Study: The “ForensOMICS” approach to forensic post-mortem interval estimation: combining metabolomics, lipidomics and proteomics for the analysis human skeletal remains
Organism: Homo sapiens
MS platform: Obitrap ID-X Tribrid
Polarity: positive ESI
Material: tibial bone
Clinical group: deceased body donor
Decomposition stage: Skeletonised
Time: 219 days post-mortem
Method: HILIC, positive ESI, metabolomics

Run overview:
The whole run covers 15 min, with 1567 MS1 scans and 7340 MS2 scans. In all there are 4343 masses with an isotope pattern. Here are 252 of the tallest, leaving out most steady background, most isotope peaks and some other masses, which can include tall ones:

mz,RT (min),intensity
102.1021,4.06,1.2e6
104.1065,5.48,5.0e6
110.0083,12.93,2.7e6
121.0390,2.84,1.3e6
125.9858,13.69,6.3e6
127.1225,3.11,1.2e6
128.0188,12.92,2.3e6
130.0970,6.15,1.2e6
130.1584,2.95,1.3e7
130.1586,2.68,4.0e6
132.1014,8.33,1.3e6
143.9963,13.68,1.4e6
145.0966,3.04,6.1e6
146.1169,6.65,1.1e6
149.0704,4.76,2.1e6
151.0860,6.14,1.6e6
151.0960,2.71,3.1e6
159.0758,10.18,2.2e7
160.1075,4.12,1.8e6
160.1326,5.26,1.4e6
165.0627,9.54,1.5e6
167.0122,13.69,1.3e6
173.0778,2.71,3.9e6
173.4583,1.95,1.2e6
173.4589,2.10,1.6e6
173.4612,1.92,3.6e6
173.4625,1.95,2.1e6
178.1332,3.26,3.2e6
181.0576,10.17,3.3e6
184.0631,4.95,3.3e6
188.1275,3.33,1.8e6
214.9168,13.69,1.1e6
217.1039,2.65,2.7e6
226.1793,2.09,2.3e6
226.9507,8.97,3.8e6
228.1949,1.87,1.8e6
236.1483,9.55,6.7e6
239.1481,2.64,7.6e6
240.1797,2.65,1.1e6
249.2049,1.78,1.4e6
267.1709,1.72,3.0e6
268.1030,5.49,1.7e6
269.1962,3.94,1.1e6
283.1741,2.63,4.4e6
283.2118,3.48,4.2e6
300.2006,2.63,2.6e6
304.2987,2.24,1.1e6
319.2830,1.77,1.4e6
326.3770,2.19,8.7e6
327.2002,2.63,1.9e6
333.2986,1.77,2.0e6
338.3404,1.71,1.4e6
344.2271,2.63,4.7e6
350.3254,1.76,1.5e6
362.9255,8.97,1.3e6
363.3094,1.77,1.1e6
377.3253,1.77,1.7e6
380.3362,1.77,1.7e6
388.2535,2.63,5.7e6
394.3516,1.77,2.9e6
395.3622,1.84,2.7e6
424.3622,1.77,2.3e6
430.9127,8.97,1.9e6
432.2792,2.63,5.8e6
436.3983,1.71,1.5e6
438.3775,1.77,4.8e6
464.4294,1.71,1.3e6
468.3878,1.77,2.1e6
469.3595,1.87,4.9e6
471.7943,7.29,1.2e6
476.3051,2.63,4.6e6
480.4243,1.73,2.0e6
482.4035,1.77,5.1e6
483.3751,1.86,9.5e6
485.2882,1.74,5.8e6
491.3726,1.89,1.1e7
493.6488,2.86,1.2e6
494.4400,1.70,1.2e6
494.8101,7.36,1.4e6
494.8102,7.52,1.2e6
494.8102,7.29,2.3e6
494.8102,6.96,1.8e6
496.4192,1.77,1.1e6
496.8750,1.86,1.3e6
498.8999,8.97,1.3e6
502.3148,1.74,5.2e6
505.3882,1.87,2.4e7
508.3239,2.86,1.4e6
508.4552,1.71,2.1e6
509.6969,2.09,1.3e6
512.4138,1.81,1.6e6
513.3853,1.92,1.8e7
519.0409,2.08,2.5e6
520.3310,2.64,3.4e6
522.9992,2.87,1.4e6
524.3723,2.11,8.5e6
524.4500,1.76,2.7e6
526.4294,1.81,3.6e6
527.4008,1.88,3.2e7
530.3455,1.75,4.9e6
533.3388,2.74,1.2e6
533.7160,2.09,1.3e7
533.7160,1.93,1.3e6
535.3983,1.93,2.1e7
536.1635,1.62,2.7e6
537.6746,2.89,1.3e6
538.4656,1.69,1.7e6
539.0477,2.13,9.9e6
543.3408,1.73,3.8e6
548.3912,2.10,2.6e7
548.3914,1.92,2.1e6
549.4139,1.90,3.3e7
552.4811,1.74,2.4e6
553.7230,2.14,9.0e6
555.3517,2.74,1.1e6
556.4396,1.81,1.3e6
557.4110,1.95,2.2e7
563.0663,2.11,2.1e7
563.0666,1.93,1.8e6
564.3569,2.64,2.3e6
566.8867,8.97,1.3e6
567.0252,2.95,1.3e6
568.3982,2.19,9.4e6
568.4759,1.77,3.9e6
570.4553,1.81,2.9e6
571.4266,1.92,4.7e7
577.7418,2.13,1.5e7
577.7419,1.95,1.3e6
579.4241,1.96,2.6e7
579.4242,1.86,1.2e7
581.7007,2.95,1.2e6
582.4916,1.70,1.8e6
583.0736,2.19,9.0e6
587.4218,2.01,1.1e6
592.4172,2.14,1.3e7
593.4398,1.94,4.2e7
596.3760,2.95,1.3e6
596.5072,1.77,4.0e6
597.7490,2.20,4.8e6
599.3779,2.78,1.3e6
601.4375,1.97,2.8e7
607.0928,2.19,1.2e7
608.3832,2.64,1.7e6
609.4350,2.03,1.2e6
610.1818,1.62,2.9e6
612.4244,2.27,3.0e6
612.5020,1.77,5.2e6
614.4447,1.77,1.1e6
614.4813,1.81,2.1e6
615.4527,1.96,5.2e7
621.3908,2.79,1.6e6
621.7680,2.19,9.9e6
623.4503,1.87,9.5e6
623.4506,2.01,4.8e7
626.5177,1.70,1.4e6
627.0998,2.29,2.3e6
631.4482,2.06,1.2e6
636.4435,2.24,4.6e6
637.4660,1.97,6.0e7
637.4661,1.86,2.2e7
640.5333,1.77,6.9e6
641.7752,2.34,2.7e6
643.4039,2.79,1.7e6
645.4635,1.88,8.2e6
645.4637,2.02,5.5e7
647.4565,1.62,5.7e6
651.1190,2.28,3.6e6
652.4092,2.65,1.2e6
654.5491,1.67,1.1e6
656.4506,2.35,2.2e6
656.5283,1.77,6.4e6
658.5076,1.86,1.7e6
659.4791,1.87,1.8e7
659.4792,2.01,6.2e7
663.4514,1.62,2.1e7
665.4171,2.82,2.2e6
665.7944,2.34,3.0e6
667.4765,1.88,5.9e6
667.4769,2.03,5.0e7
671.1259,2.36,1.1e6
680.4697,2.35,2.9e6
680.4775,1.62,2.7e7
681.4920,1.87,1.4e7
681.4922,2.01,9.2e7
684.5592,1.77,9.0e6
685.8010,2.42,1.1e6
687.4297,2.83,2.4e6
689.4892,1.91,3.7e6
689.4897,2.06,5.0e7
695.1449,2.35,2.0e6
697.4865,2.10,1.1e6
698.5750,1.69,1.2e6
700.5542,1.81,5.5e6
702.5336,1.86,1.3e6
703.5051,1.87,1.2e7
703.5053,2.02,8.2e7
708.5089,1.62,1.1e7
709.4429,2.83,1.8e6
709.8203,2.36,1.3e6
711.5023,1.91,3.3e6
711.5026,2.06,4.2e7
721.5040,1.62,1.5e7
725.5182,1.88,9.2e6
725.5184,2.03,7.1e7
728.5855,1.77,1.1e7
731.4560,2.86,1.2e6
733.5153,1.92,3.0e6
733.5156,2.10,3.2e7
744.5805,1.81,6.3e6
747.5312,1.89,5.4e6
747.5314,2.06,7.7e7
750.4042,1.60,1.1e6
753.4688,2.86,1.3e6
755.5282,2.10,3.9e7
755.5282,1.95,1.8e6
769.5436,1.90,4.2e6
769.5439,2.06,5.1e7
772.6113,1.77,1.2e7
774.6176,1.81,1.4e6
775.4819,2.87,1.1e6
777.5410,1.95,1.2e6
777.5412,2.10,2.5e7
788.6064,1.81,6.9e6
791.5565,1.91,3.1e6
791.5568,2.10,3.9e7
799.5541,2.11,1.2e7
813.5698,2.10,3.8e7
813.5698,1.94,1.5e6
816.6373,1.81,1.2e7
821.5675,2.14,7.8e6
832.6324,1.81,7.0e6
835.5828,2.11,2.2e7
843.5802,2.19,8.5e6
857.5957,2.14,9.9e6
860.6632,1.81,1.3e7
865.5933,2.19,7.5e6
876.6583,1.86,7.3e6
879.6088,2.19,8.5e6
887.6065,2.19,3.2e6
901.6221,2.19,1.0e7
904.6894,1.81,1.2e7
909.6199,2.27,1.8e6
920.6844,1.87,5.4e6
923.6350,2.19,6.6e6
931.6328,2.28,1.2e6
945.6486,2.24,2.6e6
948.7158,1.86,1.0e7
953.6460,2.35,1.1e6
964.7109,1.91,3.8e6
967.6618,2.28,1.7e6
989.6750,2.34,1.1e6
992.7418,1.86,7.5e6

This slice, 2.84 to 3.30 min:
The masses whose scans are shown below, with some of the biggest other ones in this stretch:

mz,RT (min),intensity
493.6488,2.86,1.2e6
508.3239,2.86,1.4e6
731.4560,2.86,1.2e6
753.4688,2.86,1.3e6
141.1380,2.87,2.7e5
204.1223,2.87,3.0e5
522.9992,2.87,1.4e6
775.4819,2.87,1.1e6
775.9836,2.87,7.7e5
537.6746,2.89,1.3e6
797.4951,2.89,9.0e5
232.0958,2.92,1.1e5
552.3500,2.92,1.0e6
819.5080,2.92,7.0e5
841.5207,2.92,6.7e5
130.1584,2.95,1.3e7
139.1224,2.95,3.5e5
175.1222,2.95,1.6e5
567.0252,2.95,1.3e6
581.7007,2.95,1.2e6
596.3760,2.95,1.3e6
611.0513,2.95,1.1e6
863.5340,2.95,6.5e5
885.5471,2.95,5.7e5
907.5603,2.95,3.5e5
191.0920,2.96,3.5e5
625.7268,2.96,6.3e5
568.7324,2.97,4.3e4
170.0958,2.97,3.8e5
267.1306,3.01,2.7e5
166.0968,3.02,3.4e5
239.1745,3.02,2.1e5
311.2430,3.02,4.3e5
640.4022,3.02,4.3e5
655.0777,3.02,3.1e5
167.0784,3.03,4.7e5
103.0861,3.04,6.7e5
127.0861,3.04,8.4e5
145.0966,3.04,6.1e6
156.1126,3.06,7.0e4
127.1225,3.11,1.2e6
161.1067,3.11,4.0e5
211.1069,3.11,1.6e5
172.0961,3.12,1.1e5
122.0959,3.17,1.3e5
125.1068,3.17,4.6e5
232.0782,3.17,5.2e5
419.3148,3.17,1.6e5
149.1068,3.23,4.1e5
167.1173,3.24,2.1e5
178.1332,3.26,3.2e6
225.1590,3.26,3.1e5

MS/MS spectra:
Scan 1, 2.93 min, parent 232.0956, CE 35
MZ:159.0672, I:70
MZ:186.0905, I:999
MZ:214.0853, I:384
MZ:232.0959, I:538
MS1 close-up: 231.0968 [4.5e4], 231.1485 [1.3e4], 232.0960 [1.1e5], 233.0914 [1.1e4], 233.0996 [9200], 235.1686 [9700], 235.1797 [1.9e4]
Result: C13H14NO3+; most likely C13H13NO3 as [M+H]+. No structure assigned.
Peak assignments: 232.0959 = precursor | 214.0853 = C13H12NO2+ loss of H2O | 186.0905 = C12H12NO+ loss of CH2O2

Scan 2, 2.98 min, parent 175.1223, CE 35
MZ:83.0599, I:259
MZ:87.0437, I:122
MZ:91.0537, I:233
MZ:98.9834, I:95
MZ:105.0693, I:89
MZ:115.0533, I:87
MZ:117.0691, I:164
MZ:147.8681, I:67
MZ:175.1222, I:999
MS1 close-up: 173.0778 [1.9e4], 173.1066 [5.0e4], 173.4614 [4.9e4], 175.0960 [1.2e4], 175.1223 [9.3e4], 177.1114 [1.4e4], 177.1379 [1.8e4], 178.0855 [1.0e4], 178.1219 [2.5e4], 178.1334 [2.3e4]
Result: C11H15N2+; most likely C11H14N2 as [M+H]+. No structure assigned.
Peak assignments: 175.1222 = precursor | 117.0691 = C9H9+ loss of C2H6N2 | 115.0533 = C9H7+ loss of C2H8N2 | 105.0693 = C8H9+ loss of C3H6N2 | 91.0537 = C7H7+ loss of C4H8N2 | 83.0599 = C4H7N2+ loss of C7H8

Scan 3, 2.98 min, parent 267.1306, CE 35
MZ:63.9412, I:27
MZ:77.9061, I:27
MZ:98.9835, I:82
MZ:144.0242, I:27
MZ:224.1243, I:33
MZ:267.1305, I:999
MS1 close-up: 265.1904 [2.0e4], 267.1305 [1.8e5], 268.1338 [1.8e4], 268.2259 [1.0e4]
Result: Ion formula probably C11H20N2NaO4+.
Peak assignments: 267.1305 = precursor | 224.1243 = C10H19NNaO3+ loss of HNCO

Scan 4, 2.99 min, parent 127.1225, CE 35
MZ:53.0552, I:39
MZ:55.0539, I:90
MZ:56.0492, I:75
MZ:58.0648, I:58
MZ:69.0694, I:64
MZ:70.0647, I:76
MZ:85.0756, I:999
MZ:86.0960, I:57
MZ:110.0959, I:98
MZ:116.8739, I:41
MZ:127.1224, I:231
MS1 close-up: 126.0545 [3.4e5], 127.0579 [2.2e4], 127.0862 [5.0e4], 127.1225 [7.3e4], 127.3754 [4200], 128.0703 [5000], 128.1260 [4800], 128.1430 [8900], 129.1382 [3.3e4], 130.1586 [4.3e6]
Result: [M+H]+ of C7H14N2; best candidate, uncertain: N,N'-Diisopropylcarbodiimide, CC(C)N=C=NC(C)C. The spectrum may be mixed.
Ranked candidates for C7H14N2 [M+H]+: N,N'-Diisopropylcarbodiimide, CC(C)N=C=NC(C)C 0.56 | 5-methyl-3-propan-2-yl-2,3-dihydro-1H-pyrazole, CC1=CC(C(C)C)NN1 0.07 | 5-methylhexane-2,3-diimine, CC(=N)C(=N)CC(C)C 0.04 | something else 0.33
Peak assignments: 127.1224 = precursor | 110.0959 = C7H12N+ loss of NH3 | 86.0960 = C5H12N+ loss of C2H3N | 85.0756 = C4H9N2+ loss of C3H6 | 70.0647 = C4H8N+ loss of C3H7N | 69.0694 = C5H9+ loss of C2H6N2 | 58.0648 = C3H8N+ loss of C4H7N | 56.0492 = C3H6N+ loss of C4H9N | 55.0539 = C4H7+ loss of C3H8N2

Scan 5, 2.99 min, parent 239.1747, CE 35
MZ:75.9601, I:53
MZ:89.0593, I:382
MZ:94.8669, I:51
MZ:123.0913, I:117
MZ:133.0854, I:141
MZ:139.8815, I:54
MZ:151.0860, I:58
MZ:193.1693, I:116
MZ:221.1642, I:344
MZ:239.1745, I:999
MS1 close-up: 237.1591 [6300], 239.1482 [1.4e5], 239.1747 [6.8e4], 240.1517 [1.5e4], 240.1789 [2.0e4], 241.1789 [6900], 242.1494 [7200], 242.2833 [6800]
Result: C13H23N2O2+; most likely C13H22N2O2 as [M+H]+. No structure assigned. The spectrum may be mixed.
Ranked candidates for C13H22N2O2 [M+H]+: 10-(1H-imidazol-5-yl)decanoic acid, O=C(O)CCCCCCCCCc1cnc[nH]1 0.28 | 9-(1-methylimidazol-2-yl)nonanoic acid, Cn1ccnc1CCCCCCCCC(=O)O 0.08 | something else 0.64
Peak assignments: 239.1745 = precursor | 221.1642 = C13H21N2O+ loss of H2O | 193.1693 = C12H21N2+ loss of CH2O2 | 151.0860 = C8H11N2O+ loss of C5H12O | 123.0913 = C7H11N2+

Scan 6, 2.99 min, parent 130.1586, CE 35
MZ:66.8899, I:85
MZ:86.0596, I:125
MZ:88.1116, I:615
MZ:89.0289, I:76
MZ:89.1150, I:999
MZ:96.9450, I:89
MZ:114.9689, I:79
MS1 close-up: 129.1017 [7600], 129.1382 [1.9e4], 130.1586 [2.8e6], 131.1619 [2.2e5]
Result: Composition C8H20N+; not identified further. Much of the strong signal is not assigned to this ion.

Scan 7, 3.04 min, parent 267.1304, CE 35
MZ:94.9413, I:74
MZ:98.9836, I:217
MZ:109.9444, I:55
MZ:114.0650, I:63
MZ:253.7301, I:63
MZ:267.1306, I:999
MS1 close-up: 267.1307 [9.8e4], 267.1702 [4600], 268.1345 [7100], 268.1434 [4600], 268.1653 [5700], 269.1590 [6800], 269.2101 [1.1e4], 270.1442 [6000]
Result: Ion formula probably C11H20N2NaO4+. A better scan would help confirm this.

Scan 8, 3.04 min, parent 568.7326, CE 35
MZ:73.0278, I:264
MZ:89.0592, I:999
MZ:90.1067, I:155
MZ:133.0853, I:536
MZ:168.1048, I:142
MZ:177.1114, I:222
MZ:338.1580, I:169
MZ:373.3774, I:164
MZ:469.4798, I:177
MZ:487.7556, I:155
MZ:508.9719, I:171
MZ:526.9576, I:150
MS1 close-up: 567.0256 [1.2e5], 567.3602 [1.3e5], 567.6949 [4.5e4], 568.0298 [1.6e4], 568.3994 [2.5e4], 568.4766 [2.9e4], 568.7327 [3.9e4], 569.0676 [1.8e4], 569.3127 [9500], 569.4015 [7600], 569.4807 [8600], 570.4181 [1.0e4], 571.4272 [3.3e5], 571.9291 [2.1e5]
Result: Unassigned. The spectrum may be mixed.

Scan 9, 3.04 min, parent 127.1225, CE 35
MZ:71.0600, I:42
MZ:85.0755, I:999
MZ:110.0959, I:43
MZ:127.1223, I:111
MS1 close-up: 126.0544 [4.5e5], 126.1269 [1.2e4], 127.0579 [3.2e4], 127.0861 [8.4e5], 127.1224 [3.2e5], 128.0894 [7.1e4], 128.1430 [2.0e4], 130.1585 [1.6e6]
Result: [M+H]+ of C7H14N2; best candidate, uncertain: N,N'-Diisopropylcarbodiimide, CC(C)N=C=NC(C)C. The spectrum may be mixed.
Ranked candidates for C7H14N2 [M+H]+: N,N'-Diisopropylcarbodiimide, CC(C)N=C=NC(C)C 0.57 | 5-methyl-3-propan-2-yl-2,3-dihydro-1H-pyrazole, CC1=CC(C(C)C)NN1 0.07 | 5-methylhexane-2,3-diimine, CC(=N)C(=N)CC(C)C 0.04 | something else 0.32
Peak assignments: 127.1223 = precursor | 110.0959 = C7H12N+ loss of NH3 | 85.0755 = C4H9N2+ loss of C3H6 | 71.0600 = C3H7N2+ loss of C4H8

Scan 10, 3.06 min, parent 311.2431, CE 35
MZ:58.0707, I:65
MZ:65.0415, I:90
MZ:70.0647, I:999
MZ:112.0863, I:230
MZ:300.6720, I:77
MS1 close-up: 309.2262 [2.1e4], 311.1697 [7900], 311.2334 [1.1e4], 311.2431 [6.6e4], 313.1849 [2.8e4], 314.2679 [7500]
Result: Candidate ion formulas, none certain: C16H31N4O2+, score 0.29.

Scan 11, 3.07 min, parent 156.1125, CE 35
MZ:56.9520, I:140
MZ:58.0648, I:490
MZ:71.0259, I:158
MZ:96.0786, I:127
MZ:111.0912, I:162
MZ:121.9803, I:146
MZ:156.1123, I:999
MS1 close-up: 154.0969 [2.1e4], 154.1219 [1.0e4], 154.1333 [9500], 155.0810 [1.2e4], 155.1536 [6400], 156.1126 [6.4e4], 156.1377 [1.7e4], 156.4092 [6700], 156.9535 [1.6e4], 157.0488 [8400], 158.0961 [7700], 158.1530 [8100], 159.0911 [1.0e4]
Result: C7H14N3O+; most likely C7H13N3O as [M+H]+. No structure assigned.
Ranked candidates for C7H13N3O [M+H]+: N'-cyclopropyl-2-hydroxyimino-N,N-dimethylethanimidamide, CN(C)C(C=NO)=NC1CC1 0.14 | something else 0.86
Peak assignments: 156.1123 = precursor | 111.0912 = C6H11N2+ loss of CH3NO | 58.0648 = C3H8N+ loss of C4H6N2O

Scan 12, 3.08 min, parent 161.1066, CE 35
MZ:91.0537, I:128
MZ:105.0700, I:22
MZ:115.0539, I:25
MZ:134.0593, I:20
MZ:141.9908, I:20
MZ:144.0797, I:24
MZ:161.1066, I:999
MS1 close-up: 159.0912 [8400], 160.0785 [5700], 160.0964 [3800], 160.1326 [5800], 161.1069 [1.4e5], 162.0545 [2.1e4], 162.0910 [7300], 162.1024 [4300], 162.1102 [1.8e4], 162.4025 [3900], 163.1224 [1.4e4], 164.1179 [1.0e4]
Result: [M+H]+ of C10H12N2; best candidate, uncertain: tolazoline, c1ccc(CC2=NCCN2)cc1.
Ranked candidates for C10H12N2 [M+H]+: tolazoline, c1ccc(CC2=NCCN2)cc1 0.64 | something else 0.36
Peak assignments: 161.1066 = precursor | 144.0797 = C10H10N+ loss of NH3 | 115.0539 = C9H7+ loss of CH6N2 | 105.0700 = C8H9+ loss of C2H4N2 | 91.0537 = C7H7+ loss of C3H6N2

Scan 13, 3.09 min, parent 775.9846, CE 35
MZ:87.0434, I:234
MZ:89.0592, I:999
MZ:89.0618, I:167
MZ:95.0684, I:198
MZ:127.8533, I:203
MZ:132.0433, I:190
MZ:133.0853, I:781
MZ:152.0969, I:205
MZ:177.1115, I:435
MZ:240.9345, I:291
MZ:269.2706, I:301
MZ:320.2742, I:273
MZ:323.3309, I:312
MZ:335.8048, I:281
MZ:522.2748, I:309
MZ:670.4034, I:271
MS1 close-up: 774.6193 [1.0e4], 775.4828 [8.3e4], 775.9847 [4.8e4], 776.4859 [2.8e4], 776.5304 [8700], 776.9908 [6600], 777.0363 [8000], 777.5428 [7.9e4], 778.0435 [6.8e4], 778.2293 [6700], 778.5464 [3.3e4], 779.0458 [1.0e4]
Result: Unknown. The spectrum may be mixed.

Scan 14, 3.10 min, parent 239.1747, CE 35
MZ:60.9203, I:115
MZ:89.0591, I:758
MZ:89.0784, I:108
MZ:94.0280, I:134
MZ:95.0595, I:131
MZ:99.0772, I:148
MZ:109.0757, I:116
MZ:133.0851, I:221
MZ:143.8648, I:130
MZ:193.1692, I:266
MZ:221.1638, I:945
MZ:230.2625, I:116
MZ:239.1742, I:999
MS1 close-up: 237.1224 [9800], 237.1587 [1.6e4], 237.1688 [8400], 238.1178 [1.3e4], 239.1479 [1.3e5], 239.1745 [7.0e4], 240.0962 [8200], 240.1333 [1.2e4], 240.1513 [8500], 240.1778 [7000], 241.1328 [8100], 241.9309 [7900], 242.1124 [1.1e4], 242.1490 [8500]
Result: C13H23N2O2+; most likely C13H22N2O2 as [M+H]+. No structure assigned. The spectrum may be mixed.
Ranked candidates for C13H22N2O2 [M+H]+: 10-(1H-imidazol-5-yl)decanoic acid, O=C(O)CCCCCCCCCc1cnc[nH]1 0.28 | 9-(1-methylimidazol-2-yl)nonanoic acid, Cn1ccnc1CCCCCCCCC(=O)O 0.08 | something else 0.64
Peak assignments: 239.1742 = precursor | 221.1638 = C13H21N2O+ loss of H2O | 193.1692 = C12H21N2+ loss of CH2O2 | 109.0757 = C6H9N2+ | 95.0595 = C5H7N2+ | 94.0280 = C5H4NO+

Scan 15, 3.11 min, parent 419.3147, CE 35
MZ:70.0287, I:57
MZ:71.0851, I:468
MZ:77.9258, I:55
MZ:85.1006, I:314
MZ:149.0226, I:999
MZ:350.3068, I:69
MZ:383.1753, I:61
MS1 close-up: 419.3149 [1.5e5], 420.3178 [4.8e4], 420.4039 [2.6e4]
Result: C26H43O4+; most likely C26H42O4 as [M+H]+. No structure assigned.
Peak assignments: 149.0226 = C8H5O3+ | 85.1006 = C6H13+ | 71.0851 = C5H11+

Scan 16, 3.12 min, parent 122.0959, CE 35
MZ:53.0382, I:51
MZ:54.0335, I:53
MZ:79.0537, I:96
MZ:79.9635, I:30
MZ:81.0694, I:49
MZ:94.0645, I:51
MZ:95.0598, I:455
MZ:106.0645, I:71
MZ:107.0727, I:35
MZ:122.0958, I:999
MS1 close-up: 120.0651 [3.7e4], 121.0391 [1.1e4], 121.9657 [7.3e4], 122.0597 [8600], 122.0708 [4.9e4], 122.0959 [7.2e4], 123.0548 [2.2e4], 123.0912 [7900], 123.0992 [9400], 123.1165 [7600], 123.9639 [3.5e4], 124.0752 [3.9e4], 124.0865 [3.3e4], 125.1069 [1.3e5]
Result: C8H12N+; most likely C8H11N as [M+H]+. No structure assigned. The spectrum may be mixed.

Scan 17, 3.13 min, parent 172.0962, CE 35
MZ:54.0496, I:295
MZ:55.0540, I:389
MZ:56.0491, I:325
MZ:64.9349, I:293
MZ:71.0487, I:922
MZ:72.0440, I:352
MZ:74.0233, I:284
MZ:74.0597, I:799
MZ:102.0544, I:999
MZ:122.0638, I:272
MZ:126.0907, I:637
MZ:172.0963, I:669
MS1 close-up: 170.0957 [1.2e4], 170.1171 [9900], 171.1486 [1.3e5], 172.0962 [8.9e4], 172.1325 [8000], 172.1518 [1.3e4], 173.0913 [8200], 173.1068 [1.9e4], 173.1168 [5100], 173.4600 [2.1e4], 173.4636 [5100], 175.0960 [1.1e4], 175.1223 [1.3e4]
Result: Likely C4-homoserine lactone, CCCC(=O)NC1CCOC1=O (C8H13NO3, [M+H]+). Likely class: Carboxylic acids and derivatives.
Ranked candidates for C8H13NO3 [M+H]+: C4-homoserine lactone, CCCC(=O)NC1CCOC1=O 0.75 | something else 0.25
Peak assignments: 172.0963 = precursor | 126.0907 = C7H12NO+ loss of CH2O2 | 102.0544 = C4H8NO2+ loss of C4H6O | 74.0597 = C3H8NO+ loss of C5H6O2 | 74.0233 = C2H4NO2+ loss of C6H10O | 72.0440 = C3H6NO+ | 71.0487 = C4H7O+ | 56.0491 = C3H6N+ | 55.0540 = C4H7+

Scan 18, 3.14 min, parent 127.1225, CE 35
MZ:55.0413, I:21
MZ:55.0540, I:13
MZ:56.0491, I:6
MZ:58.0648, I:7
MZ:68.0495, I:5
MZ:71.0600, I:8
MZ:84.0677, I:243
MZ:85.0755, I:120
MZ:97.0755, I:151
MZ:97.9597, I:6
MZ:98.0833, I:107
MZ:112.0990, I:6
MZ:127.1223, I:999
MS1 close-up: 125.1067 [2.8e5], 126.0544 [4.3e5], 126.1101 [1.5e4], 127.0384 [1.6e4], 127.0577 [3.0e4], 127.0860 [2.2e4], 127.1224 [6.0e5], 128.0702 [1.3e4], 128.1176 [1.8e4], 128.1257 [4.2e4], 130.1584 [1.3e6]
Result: [M+H]+ of C7H14N2; best candidate, uncertain: 2-butyl-4,5-dihydro-1H-imidazole, CCCCC1=NCCN1.
Ranked candidates for C7H14N2 [M+H]+: 2-butyl-4,5-dihydro-1H-imidazole, CCCCC1=NCCN1 0.52 | 4-butyl-2,3-dihydro-1H-imidazole, CCCCC1=CNCN1 0.05 | something else 0.43
Peak assignments: 127.1223 = precursor | 97.0755 = C5H9N2+ loss of C2H6 | 85.0755 = C4H9N2+ loss of C3H6 | 55.0540 = C4H7+ loss of C3H8N2

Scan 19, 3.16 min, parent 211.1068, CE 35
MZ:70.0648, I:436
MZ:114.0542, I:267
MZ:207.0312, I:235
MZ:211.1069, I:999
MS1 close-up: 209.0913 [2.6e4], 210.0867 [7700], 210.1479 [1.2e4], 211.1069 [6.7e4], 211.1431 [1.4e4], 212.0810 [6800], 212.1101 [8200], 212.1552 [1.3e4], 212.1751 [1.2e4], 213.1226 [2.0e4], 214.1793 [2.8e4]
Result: C10H15N2O3+; most likely C10H14N2O3 as [M+H]+. No structure assigned.
Ranked candidates for C10H14N2O3 [M+H]+: Cyclic-Pro-hyp, O=C1C2CC(O)CN2C(=O)C2CCCN12 0.10 | something else 0.90
Peak assignments: 211.1069 = precursor | 114.0542 = C5H8NO2+ loss of C5H7NO | 70.0648 = C4H8N+

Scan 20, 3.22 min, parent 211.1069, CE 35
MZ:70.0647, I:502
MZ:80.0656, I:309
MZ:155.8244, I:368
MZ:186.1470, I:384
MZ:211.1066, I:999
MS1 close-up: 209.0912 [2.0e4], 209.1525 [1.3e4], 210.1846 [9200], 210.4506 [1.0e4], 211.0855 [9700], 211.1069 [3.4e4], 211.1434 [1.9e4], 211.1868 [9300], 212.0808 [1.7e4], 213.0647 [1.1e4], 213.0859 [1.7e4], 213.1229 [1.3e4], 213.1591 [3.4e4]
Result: Ion formula probably C10H15N2O3+. The spectrum may be mixed.

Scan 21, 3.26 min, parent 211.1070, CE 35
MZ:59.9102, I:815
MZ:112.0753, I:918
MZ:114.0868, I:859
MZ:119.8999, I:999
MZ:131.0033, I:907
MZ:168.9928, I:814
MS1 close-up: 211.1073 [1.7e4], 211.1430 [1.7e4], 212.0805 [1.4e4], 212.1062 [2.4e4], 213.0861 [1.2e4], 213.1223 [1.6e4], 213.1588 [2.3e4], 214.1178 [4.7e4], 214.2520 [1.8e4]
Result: Composition C10H15N2O3+; not identified further. A better scan would help confirm this. Much of the strong signal is not assigned to this ion.

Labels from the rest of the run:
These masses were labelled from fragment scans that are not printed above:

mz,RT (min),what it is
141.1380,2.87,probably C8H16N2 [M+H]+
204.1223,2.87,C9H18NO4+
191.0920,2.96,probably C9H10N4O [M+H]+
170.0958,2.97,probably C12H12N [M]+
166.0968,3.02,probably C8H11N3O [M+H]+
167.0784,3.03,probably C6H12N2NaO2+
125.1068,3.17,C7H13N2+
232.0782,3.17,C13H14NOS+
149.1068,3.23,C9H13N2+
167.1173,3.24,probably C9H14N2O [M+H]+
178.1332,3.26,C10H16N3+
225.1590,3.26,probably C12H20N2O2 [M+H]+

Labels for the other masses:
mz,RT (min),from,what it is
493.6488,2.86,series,"likely a PEG-type polymer or detergent, in a series with steps of C2H4O"
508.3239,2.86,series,"likely a PEG-type polymer or detergent, in a series with steps of C2H4O"
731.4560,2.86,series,"likely a PEG-type polymer or detergent, in a series with steps of C2H4O"
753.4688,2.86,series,"likely a PEG-type polymer or detergent, in a series with steps of C2H4O"
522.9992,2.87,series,"likely a PEG-type polymer or detergent, in a series with steps of C2H4O"
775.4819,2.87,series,"likely a PEG-type polymer or detergent, in a series with steps of C2H4O"
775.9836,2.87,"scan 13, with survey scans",probably an isotope peak of 775.4819
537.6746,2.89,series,"likely a PEG-type polymer or detergent, in a series with steps of C2H4O"
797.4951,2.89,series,"likely a PEG-type polymer or detergent, in a series with steps of C2H4O"
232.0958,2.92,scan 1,probably C13H13NO3 [M+H]+
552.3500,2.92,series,"likely a PEG-type polymer or detergent, in a series with steps of C2H4O"
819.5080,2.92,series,"likely a PEG-type polymer or detergent, in a series with steps of C2H4O"
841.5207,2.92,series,"likely a PEG-type polymer or detergent, in a series with steps of C2H4O"
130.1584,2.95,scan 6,probably C8H20N+ (the spectrum may be mixed)
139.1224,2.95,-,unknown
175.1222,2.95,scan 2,probably C11H14N2 [M+H]+
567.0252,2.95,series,"likely a PEG-type polymer or detergent, in a series with steps of C2H4O"
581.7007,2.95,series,"likely a PEG-type polymer or detergent, in a series with steps of C2H4O"
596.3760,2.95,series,"likely a PEG-type polymer or detergent, in a series with steps of C2H4O"
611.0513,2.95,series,"likely a PEG-type polymer or detergent, in a series with steps of C2H4O"
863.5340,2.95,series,"likely a PEG-type polymer or detergent, in a series with steps of C2H4O"
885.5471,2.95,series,"likely a PEG-type polymer or detergent, in a series with steps of C2H4O"
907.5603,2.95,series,"likely a PEG-type polymer or detergent, in a series with steps of C2H4O"
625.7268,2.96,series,"likely a PEG-type polymer or detergent, in a series with steps of C2H4O"
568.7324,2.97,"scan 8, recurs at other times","unknown (perhaps background, or a peak's tail)"
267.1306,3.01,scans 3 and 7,tentatively C11H20N2NaO4+
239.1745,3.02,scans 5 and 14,probably C13H22N2O2 [M+H]+ (the spectrum may be mixed)
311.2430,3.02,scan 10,unknown
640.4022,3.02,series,"likely a PEG-type polymer or detergent, in a series with steps of C2H4O"
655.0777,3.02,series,"likely a PEG-type polymer or detergent, in a series with steps of C2H4O"
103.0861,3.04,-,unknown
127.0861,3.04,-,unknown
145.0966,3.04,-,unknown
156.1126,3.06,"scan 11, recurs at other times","probably C7H13N3O [M+H]+ (perhaps background, or a peak's tail)"
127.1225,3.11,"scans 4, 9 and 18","tentatively N,N'-Diisopropylcarbodiimide, C7H14N2 [M+H]+ (the spectrum may be mixed), usually a lab contaminant"
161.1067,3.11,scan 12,"tentatively tolazoline, C10H12N2 [M+H]+"
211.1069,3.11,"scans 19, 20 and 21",probably C10H14N2O3 [M+H]+
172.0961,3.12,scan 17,"likely C4-homoserine lactone, C8H13NO3 [M+H]+"
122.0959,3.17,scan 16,probably C8H11N [M+H]+ (the spectrum may be mixed)
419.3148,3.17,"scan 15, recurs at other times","probably C26H42O4 [M+H]+ (perhaps background, or a peak's tail)"